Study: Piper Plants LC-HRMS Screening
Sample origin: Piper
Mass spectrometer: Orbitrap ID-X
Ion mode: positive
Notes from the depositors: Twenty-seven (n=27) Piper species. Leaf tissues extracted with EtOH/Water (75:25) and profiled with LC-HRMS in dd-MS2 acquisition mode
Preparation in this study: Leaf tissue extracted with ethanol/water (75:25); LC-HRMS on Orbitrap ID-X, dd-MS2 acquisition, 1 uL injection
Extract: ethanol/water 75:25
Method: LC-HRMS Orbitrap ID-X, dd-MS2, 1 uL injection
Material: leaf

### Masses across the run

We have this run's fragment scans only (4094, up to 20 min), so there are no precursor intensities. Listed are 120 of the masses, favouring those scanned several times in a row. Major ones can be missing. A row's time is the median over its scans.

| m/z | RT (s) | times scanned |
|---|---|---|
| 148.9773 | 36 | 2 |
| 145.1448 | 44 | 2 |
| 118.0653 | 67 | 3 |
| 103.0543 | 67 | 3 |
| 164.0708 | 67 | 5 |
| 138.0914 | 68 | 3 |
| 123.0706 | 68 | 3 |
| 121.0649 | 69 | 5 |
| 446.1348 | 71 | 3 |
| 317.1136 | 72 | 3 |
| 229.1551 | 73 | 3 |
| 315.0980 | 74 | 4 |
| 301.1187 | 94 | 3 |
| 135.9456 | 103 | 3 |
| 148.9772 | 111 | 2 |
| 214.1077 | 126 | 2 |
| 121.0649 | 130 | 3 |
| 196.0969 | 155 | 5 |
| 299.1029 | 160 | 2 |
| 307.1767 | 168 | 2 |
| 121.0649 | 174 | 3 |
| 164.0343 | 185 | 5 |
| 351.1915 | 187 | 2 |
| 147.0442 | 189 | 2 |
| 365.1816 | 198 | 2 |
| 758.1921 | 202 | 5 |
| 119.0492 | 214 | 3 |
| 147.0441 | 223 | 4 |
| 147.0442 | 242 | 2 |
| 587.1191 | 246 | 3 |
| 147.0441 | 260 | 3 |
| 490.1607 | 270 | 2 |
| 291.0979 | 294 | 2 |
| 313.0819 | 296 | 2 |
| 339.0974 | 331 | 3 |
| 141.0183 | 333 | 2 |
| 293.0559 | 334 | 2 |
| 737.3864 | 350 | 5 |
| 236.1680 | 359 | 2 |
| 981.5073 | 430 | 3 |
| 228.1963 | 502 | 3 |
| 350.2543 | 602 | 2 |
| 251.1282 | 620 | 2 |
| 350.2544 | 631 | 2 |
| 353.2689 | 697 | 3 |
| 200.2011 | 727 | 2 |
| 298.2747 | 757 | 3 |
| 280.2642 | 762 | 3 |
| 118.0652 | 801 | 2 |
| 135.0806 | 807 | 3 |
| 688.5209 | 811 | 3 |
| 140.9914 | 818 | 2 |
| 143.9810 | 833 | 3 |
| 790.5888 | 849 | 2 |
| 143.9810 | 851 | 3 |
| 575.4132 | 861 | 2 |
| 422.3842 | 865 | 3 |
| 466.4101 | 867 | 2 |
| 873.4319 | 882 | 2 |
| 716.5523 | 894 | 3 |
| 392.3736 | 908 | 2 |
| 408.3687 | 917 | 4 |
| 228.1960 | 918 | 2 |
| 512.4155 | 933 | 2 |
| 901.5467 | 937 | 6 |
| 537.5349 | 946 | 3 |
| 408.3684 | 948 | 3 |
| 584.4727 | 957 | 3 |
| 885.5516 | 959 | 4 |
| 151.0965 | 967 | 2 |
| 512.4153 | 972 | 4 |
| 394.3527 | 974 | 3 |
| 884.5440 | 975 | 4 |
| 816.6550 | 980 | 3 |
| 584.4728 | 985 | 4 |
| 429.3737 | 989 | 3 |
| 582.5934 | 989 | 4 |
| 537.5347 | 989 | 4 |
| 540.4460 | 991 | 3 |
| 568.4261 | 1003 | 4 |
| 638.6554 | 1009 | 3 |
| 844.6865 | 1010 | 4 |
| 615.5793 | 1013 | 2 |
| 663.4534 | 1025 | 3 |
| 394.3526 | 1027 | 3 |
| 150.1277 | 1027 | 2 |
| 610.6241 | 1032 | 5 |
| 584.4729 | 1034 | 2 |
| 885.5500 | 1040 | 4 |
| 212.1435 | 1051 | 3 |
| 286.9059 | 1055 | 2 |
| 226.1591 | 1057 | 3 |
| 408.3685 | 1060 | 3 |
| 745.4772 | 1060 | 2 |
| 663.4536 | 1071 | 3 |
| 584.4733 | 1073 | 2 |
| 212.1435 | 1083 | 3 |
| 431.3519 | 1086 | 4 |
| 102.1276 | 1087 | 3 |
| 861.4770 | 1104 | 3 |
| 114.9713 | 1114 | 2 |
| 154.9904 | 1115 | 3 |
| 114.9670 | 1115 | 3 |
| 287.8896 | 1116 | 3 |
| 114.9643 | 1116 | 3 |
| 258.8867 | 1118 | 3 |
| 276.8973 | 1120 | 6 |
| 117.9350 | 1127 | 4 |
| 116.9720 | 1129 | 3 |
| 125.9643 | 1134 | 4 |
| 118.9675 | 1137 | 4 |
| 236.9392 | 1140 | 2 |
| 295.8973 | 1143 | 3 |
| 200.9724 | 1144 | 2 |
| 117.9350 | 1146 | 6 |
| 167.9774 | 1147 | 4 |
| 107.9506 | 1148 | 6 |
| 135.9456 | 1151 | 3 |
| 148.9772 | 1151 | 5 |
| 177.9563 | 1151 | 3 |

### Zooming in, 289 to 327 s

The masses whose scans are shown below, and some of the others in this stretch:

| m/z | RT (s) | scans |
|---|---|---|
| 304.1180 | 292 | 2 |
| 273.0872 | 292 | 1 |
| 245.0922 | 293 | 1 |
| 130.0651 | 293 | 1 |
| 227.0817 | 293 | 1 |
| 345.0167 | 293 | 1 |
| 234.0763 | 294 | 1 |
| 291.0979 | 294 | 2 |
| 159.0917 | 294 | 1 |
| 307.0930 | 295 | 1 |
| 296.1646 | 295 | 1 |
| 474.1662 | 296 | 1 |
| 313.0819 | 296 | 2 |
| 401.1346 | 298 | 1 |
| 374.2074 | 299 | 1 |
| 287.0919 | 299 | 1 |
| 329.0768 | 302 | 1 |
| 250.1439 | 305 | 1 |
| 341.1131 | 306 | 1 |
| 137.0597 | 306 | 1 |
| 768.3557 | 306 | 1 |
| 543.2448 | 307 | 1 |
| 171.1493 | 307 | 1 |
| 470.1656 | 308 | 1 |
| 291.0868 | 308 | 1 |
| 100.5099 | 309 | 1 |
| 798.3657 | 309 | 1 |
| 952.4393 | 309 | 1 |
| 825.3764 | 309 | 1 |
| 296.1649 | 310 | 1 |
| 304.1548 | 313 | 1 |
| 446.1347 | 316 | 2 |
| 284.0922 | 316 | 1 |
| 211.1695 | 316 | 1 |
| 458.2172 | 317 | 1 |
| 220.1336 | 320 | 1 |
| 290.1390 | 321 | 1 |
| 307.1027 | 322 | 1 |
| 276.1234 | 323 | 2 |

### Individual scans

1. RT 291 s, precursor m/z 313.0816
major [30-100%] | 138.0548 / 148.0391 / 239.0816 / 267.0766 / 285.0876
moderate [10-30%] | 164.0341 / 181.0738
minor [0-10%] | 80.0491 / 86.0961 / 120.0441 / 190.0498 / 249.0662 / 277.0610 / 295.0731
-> Likely formula C16H12N2O5 ([M+H]+, ion C16H13N2O5+).
Fragment ions: 285.0876 C15H13N2O4+ (loss of CO); 267.0766 C15H11N2O3+ (loss of CH2O2); 249.0662 C15H9N2O2+ (loss of CH2O2 + H2O); 239.0816 C14H11N2O2+ (loss of C2H2O3); 190.0498 C10H8NO3+; 164.0341 C8H6NO3+; 148.0391 C8H6NO2+; 138.0548 C7H8NO2+; 120.0441 C7H6NO+; 80.0491 C5H6N+

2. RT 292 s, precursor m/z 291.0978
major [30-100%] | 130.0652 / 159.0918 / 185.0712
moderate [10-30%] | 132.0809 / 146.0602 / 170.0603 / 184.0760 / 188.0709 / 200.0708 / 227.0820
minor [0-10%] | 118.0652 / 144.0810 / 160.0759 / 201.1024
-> Tentatively Malonyltryptophan, O=C(O)CC(=O)NC(Cc1c[nH]c2ccccc12)C(=O)O (C14H14N2O5, [M+H]+).
Fragment ions: 227.0820 C13H11N2O2+ (loss of CH2O2 + H2O); 201.1024 C12H13N2O+ (loss of C2H2O4); 200.0708 C12H10NO2+ (loss of C2H5NO3); 188.0709 C11H10NO2+; 185.0712 C11H9N2O+; 184.0760 C12H10NO+; 170.0603 C11H8NO+; 160.0759 C10H10NO+; 159.0918 C10H11N2+; 146.0602 C9H8NO+; 144.0810 C10H10N+; 132.0809 C9H10N+; 130.0652 C9H8N+; 118.0652 C8H8N+
Chance of each structure for C14H14N2O5 [M+H]+: 67% Malonyltryptophan, O=C(O)CC(=O)NC(Cc1c[nH]c2ccccc12)C(=O)O; 33% something else

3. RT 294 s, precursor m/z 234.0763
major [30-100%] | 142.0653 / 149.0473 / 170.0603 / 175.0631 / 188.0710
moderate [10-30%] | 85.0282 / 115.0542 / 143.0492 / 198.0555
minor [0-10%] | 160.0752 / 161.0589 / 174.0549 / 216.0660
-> Likely formula C12H11NO4 ([M+H]+, ion C12H12NO4+).
Fragment ions: 216.0660 C12H10NO3+ (loss of H2O); 198.0555 C12H8NO2+ (loss of 2 H2O); 188.0710 C11H10NO2+ (loss of CH2O2); 175.0631 C10H9NO2+•; 174.0549 C10H8NO2+ (loss of C2H4O2); 170.0603 C11H8NO+ (loss of CH2O2 + H2O); 161.0589 C10H9O2+ (loss of C2H3NO2); 149.0473 C8H7NO2+•; 143.0492 C10H7O+ (loss of C2H5NO3); 142.0653 C10H8N+ (loss of C2H4O4); 115.0542 C9H7+; 85.0282 C4H5O2+

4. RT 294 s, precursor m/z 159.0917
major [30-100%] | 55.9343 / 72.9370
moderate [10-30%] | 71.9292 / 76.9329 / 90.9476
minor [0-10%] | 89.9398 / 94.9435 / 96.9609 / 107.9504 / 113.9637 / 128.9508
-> Ion formula C10H11N2+; adduct and structure open. May be an in-source fragment. Much of the strong signal is not assigned to this ion.

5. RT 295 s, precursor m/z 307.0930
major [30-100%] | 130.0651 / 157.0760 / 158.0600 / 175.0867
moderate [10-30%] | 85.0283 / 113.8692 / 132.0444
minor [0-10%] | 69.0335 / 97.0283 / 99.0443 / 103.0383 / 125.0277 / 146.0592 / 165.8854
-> Likely formula C14H14N2O6 ([M+H]+, ion C14H15N2O6+).
Fragment ions: 175.0867 C10H11N2O+; 158.0600 C10H8NO+; 157.0760 C10H9N2+; 146.0592 C9H8NO+; 132.0444 C8H6NO+; 130.0651 C9H8N+; 103.0383 C4H7O3+; 99.0443 C5H7O2+; 97.0283 C5H5O2+; 85.0283 C4H5O2+; 69.0335 C4H5O+

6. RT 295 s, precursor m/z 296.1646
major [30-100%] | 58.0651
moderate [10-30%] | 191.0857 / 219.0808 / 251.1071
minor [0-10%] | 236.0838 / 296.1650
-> Likely formula C19H22NO2 ([M]+, ion C19H22NO2+). Class: Aporphines.
Fragment ions: 296.1650 C19H22NO2+ precursor; 251.1071 C17H15O2+ (loss of C2H7N); 219.0808 C16H11O+; 191.0857 C15H11+; 58.0651 C3H8N+
Chance of each structure for C19H22NO2 [M]+: 14% COc1ccc2c(c1O)-c1cccc3c1C(C2)[N+](C)(C)CC3; 12% COc1cc2c3c(c1O)-c1ccccc1CC3[N+](C)(C)CC2 (in silico); 8% Annonamine, COc1c(O)cc2c3c1-c1ccccc1CC3[N+](C)(C)CC2; 66% something else

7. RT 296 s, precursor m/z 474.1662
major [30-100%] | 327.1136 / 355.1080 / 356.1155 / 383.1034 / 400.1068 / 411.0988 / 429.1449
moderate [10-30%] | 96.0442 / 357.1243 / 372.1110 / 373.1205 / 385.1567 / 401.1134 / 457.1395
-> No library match. No confident formula. Neutral losses: NH3 to 457.1395, CH3NO to 429.1449, C3H9NO2 to 383.1034. Fragments with one fitting formula: 96.0442 C5H6NO+.

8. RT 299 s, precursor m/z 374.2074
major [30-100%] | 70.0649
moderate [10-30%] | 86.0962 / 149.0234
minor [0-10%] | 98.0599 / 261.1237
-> Likely formula C20H27N3O4 ([M+H]+, ion C20H28N3O4+).
Fragment ions: 149.0234 C8H5O3+; 98.0599 C5H8NO+; 86.0962 C5H12N+; 70.0649 C4H8N+

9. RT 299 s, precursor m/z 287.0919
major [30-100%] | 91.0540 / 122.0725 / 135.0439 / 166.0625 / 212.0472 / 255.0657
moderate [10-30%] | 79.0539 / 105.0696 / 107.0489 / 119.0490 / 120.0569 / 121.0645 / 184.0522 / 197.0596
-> Likely formula C16H14O5 ([M+H]+, ion C16H15O5+).
Fragment ions: 255.0657 C15H11O4+ (loss of CH4O); 212.0472 C13H8O3+•; 197.0596 C13H9O2+ (loss of C3H6O3); 184.0522 C12H8O2+•; 166.0625 C9H10O3+•; 135.0439 C8H7O2+; 122.0725 C8H10O+•; 121.0645 C8H9O+; 120.0569 C8H8O+•; 119.0490 C8H7O+; 107.0489 C7H7O+; 105.0696 C8H9+; 91.0540 C7H7+; 79.0539 C6H7+
Chance of each structure for C16H14O5 [M+H]+: 44% COC(=O)c1ccc(OC)c(Oc2ccc(C=O)cc2)c1; 5% COC(=O)c1ccc(Oc2cc(C=O)ccc2OC)cc1; 51% something else

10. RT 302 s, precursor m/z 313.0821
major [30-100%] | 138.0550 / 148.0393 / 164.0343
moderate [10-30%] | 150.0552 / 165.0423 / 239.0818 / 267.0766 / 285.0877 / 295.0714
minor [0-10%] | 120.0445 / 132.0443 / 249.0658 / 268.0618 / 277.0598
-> Ion formula C16H13N2O5+; adduct and structure open.
Fragment ions: 295.0714 C16H11N2O4+ (loss of H2O); 285.0877 C15H13N2O4+ (loss of CO); 277.0598 C16H9N2O3+ (loss of 2 H2O); 267.0766 C15H11N2O3+ (loss of CH2O2); 249.0658 C15H9N2O2+ (loss of CH2O2 + H2O); 239.0818 C14H11N2O2+ (loss of C2H2O3); 165.0423 C8H7NO3+•; 164.0343 C8H6NO3+; 150.0552 C8H8NO2+; 148.0393 C8H6NO2+; 138.0550 C7H8NO2+; 132.0443 C8H6NO+; 120.0445 C7H6NO+

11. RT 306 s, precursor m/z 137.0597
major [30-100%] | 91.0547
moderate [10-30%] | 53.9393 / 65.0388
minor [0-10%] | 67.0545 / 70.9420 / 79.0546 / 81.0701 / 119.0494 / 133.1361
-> Ion formula C8H9O2+; adduct and structure open.
Fragment ions: 119.0494 C8H7O+ (loss of H2O); 91.0547 C7H7+ (loss of CH2O2); 81.0701 C6H9+ (loss of C2O2); 79.0546 C6H7+ (loss of C2H2O2); 67.0545 C5H7+ (loss of C3H2O2); 65.0388 C5H5+ (loss of C3H4O2)

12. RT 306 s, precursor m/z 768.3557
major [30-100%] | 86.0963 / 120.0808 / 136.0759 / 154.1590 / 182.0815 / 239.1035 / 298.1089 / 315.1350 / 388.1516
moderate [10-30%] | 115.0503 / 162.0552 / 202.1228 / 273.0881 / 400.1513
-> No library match. No confident formula. Fragments with one fitting formula: 154.1590 C10H20N+, 136.0759 C8H10NO+, 120.0808 C8H10N+, 115.0503 C4H7N2O2+, 86.0963 C5H12N+.

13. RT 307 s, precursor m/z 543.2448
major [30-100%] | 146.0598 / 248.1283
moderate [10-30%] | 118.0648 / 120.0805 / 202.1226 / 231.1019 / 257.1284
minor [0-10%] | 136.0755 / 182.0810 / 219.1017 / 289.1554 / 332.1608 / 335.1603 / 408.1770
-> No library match. Formula candidates: C27H35N4O8+ 0.10. Fragments with one fitting formula: 136.0755 C8H10NO+, 120.0805 C8H10N+, 118.0648 C8H8N+.

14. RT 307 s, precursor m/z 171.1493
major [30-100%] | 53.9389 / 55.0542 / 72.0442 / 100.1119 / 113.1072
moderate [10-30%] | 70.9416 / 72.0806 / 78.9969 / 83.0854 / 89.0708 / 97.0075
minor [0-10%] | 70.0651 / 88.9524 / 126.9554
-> Likely formula C9H18N2O ([M+H]+, ion C9H19N2O+).
Fragment ions: 113.1072 C6H13N2+ (loss of C3H6O); 100.1119 C6H14N+ (loss of C3H5NO); 89.0708 C3H9N2O+ (loss of C6H10); 83.0854 C6H11+ (loss of C3H8N2O); 72.0806 C4H10N+ (loss of C5H9NO); 72.0442 C3H6NO+ (loss of C6H13N); 70.0651 C4H8N+; 55.0542 C4H7+
Chance of each structure for C9H18N2O [M+H]+: 17% 3-Cyclohexyl-1,1-dimethylurea, CN(C)C(=O)NC1CCCCC1; 83% something else

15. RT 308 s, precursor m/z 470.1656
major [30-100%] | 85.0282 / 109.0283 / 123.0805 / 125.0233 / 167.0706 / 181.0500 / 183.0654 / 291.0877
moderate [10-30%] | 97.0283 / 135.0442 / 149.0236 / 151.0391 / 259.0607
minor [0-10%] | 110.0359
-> Ion formula probably C21H28NO11+.
Fragment ions: 291.0877 C18H13NO3+•; 259.0607 C14H11O5+; 183.0654 C9H11O4+; 181.0500 C9H9O4+; 167.0706 C9H11O3+; 151.0391 C8H7O3+; 149.0236 C8H5O3+; 135.0442 C8H7O2+; 125.0233 C6H5O3+; 123.0805 C8H11O+; 109.0283 C6H5O2+; 97.0283 C5H5O2+; 85.0282 C4H5O2+

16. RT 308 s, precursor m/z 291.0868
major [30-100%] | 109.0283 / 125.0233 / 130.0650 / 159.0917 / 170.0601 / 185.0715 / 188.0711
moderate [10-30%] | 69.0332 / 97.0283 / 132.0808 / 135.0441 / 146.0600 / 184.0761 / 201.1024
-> Ion formula probably C15H15O6+. This spectrum alone may not be enough to confirm it. Much of the strong signal is not assigned to this ion.

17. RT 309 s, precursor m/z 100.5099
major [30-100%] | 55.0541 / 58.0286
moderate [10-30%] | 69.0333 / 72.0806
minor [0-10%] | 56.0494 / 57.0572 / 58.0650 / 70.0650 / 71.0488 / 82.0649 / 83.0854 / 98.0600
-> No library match. No confident formula.

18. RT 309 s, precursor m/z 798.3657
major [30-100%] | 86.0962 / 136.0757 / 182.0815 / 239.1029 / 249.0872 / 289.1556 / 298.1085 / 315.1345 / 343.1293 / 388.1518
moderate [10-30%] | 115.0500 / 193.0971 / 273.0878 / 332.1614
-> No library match. No confident formula. Fragments with one fitting formula: 136.0757 C8H10NO+, 115.0500 C4H7N2O2+, 86.0962 C5H12N+.

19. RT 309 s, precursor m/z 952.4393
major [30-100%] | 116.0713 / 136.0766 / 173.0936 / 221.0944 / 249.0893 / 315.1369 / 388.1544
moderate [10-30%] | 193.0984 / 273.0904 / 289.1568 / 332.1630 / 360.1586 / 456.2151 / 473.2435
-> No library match. No confident formula.

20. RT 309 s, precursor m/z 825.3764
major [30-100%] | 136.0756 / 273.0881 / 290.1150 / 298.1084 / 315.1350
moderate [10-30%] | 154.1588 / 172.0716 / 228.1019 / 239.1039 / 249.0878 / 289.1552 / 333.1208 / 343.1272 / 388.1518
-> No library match. No confident formula. Fragments with one fitting formula: 172.0716 C6H10N3O3+, 154.1588 C10H20N+, 136.0756 C8H10NO+.

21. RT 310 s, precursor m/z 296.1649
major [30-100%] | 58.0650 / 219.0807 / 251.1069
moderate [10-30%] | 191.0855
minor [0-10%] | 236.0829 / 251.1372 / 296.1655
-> Likely formula C19H22NO2 ([M]+, ion C19H22NO2+). Class: Aporphines.
Fragment ions: 296.1655 C19H22NO2+ precursor; 251.1069 C17H15O2+ (loss of C2H7N); 219.0807 C16H11O+; 191.0855 C15H11+; 58.0650 C3H8N+
Chance of each structure for C19H22NO2 [M]+: 14% COc1ccc2c(c1O)-c1cccc3c1C(C2)[N+](C)(C)CC3; 12% COc1cc2c3c(c1O)-c1ccccc1CC3[N+](C)(C)CC2 (in silico); 8% Annonamine, COc1c(O)cc2c3c1-c1ccccc1CC3[N+](C)(C)CC2; 66% something else

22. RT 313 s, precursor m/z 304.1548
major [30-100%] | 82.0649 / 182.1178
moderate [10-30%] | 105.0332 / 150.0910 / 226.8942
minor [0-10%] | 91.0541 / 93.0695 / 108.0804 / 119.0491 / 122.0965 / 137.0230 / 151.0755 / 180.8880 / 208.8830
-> [M+H]+, C17H21NO4, COC(=O)C1C(OC(=O)c2ccccc2)CC2CCC1N2C, Cocaine [level 2]. Belongs to Benzenoids > Benzene and substituted derivatives.
Fragment ions: 182.1178 C10H16NO2+; 150.0910 C9H12NO+; 122.0965 C8H12N+; 119.0491 C8H7O+; 108.0804 C7H10N+; 105.0332 C7H5O+ benzoyl; 93.0695 C7H9+; 91.0541 C7H7+; 82.0649 C5H8N+

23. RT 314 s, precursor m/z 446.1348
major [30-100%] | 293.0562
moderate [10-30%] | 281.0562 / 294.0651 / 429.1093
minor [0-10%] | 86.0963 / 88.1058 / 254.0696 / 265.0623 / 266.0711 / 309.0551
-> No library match. Formula candidates: C24H20N3O6+ 0.85; C19H25N3NaO6S+ 0.11. If C24H20N3O6+: fragments: 429.1093 C24H17N2O6+, 293.0562 C16H9N2O4+, 281.0562 C15H9N2O4+.

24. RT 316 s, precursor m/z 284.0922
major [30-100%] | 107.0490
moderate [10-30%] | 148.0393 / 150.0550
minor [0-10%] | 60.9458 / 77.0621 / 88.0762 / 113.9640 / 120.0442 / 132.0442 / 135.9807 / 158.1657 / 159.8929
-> Ion formula probably C16H14NO4+.
Fragment ions: 150.0550 C8H8NO2+; 148.0393 C8H6NO2+; 132.0442 C8H6NO+; 120.0442 C7H6NO+; 107.0490 C7H7O+

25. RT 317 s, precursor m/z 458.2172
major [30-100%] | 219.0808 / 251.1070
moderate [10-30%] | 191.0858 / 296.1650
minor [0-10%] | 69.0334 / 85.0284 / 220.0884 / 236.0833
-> Ion formula probably C25H32NO7+.
Fragment ions: 296.1650 C19H22NO2+; 251.1070 C17H15O2+; 219.0808 C16H11O+; 191.0858 C15H11+; 85.0284 C4H5O2+

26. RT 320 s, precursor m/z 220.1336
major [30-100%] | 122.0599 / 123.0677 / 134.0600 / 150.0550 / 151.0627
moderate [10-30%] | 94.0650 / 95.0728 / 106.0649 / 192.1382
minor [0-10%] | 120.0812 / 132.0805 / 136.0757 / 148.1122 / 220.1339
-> Likely formula C13H17NO2 ([M+H]+, ion C13H18NO2+).
Fragment ions: 220.1339 C13H18NO2+ precursor; 192.1382 C12H18NO+ (loss of CO); 151.0627 C8H9NO2+•; 150.0550 C8H8NO2+ (loss of C5H10); 148.1122 C10H14N+ (loss of C3H4O2); 136.0757 C8H10NO+ (loss of C5H8O); 134.0600 C8H8NO+ (loss of C5H10O); 132.0805 C9H10N+ (loss of C4H8O2); 123.0677 C7H9NO+•; 122.0599 C7H8NO+ (loss of C6H10O); 120.0812 C8H10N+; 106.0649 C7H8N+; 94.0650 C6H8N+

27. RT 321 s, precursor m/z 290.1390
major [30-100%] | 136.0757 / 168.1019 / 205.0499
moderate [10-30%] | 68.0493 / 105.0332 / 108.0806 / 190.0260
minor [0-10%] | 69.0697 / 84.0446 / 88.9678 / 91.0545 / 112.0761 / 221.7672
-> Tentative: Norcocaine (C16H19NO4, [M+H]+), COC(=O)C1C2CCC(CC1OC(=O)c1ccccc1)N2, or a close isomer. Compound class: Benzene and substituted derivatives.
Fragment ions: 168.1019 C9H14NO2+; 136.0757 C8H10NO+; 108.0806 C7H10N+; 105.0332 C7H5O+; 91.0545 C7H7+; 68.0493 C4H6N+

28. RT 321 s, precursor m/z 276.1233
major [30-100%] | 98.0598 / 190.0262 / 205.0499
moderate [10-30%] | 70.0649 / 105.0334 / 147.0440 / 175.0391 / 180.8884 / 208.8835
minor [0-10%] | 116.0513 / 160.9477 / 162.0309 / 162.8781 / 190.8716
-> Likely formula C15H17NO4 ([M+H]+, ion C15H18NO4+).
Fragment ions: 205.0499 C11H9O4+ (loss of C4H9N); 190.0262 C10H6O4+•; 175.0391 C10H7O3+; 147.0440 C9H7O2+; 105.0334 C7H5O+; 98.0598 C5H8NO+; 70.0649 C4H8N+
Chance of each structure for C15H17NO4 [M+H]+: 20% COc1cc2c(cc1C=CC(=O)N1CCCC1)OCO2; 5% COc1cc(C=CC(=O)N2CCCC2)cc2c1OCO2; 75% something else

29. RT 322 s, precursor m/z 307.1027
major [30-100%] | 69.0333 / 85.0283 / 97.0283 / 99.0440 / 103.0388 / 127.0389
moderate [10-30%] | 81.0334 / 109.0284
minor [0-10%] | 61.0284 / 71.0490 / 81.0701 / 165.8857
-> Ion formula C12H19O9+; adduct and structure open.
Fragment ions: 127.0389 C6H7O3+; 109.0284 C6H5O2+; 103.0388 C4H7O3+; 99.0440 C5H7O2+; 97.0283 C5H5O2+; 85.0283 C4H5O2+; 81.0701 C6H9+; 81.0334 C5H5O+; 71.0490 C4H7O+; 69.0333 C4H5O+; 61.0284 C2H5O2+

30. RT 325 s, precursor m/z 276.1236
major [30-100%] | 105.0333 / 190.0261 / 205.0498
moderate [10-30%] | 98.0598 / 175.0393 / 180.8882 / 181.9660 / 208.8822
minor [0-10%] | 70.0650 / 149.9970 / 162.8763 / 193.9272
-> Likely formula C15H17NO4 ([M+H]+, ion C15H18NO4+).
Fragment ions: 205.0498 C11H9O4+ (loss of C4H9N); 190.0261 C10H6O4+•; 175.0393 C10H7O3+; 105.0333 C7H5O+; 98.0598 C5H8NO+; 70.0650 C4H8N+
Chance of each structure for C15H17NO4 [M+H]+: 19% COc1cc2c(cc1C=CC(=O)N1CCCC1)OCO2; 5% COc1cc(C=CC(=O)N2CCCC2)cc2c1OCO2; 76% something else

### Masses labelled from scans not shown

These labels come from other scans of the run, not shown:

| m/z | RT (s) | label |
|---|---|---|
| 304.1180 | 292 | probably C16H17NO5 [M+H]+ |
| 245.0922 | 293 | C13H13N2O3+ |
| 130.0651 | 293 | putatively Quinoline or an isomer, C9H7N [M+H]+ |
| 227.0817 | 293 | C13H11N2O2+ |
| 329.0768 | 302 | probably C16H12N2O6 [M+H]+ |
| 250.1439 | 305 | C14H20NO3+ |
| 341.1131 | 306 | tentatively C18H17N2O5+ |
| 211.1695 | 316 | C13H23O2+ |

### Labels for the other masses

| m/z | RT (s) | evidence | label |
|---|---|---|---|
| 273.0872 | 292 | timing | probably [M+H-H2O]+ of the molecule that gives 291.0979 (tentatively Malonyltryptophan) |
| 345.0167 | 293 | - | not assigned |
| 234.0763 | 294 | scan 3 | probably C12H11NO4 [M+H]+ |
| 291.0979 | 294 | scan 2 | tentatively Malonyltryptophan, C14H14N2O5 [M+H]+ |
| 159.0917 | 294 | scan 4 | probably C10H11N2+ (the spectrum may be mixed) |
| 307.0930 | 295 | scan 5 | probably C14H14N2O6 [M+H]+ |
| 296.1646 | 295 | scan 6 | probably C19H22NO2 [M]+ |
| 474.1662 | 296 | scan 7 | not assigned |
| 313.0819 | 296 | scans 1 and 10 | probably C16H12N2O5 [M+H]+ |
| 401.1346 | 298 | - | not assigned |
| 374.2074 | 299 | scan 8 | probably C20H27N3O4 [M+H]+ |
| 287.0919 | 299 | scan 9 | probably C16H14O5 [M+H]+ |
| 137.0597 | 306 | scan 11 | C8H9O2+ |
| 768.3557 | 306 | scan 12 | not assigned |
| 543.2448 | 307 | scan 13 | not assigned |
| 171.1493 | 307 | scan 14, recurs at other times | probably C9H18N2O [M+H]+ (perhaps background, or a peak's tail) |
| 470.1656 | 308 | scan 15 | tentatively C21H28NO11+ |
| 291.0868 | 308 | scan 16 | tentatively C15H15O6+ (the spectrum may be mixed) |
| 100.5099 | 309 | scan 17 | not assigned |
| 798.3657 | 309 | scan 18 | not assigned |
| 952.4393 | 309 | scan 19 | not assigned |
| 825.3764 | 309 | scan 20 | not assigned |
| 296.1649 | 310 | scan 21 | probably C19H22NO2 [M]+ |
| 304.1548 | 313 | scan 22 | putatively Cocaine, C17H21NO4 [M+H]+ |
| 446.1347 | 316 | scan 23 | not assigned |
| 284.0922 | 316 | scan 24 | tentatively C16H14NO4+ |
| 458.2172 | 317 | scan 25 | tentatively C25H32NO7+ |
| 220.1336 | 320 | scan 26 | probably C13H17NO2 [M+H]+ |
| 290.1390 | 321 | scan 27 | tentatively Norcocaine or an isomer, C16H19NO4 [M+H]+ |
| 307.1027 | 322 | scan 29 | C12H19O9+ |
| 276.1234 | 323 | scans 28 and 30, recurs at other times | probably C15H17NO4 [M+H]+ (perhaps background, or a peak's tail) |

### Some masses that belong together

- At 294 s, 2 masses probably come from one molecule, tentatively Malonyltryptophan (C14H14N2O5): 291.0979 [M+H]+ and 273.0872 [M+H-H2O]+.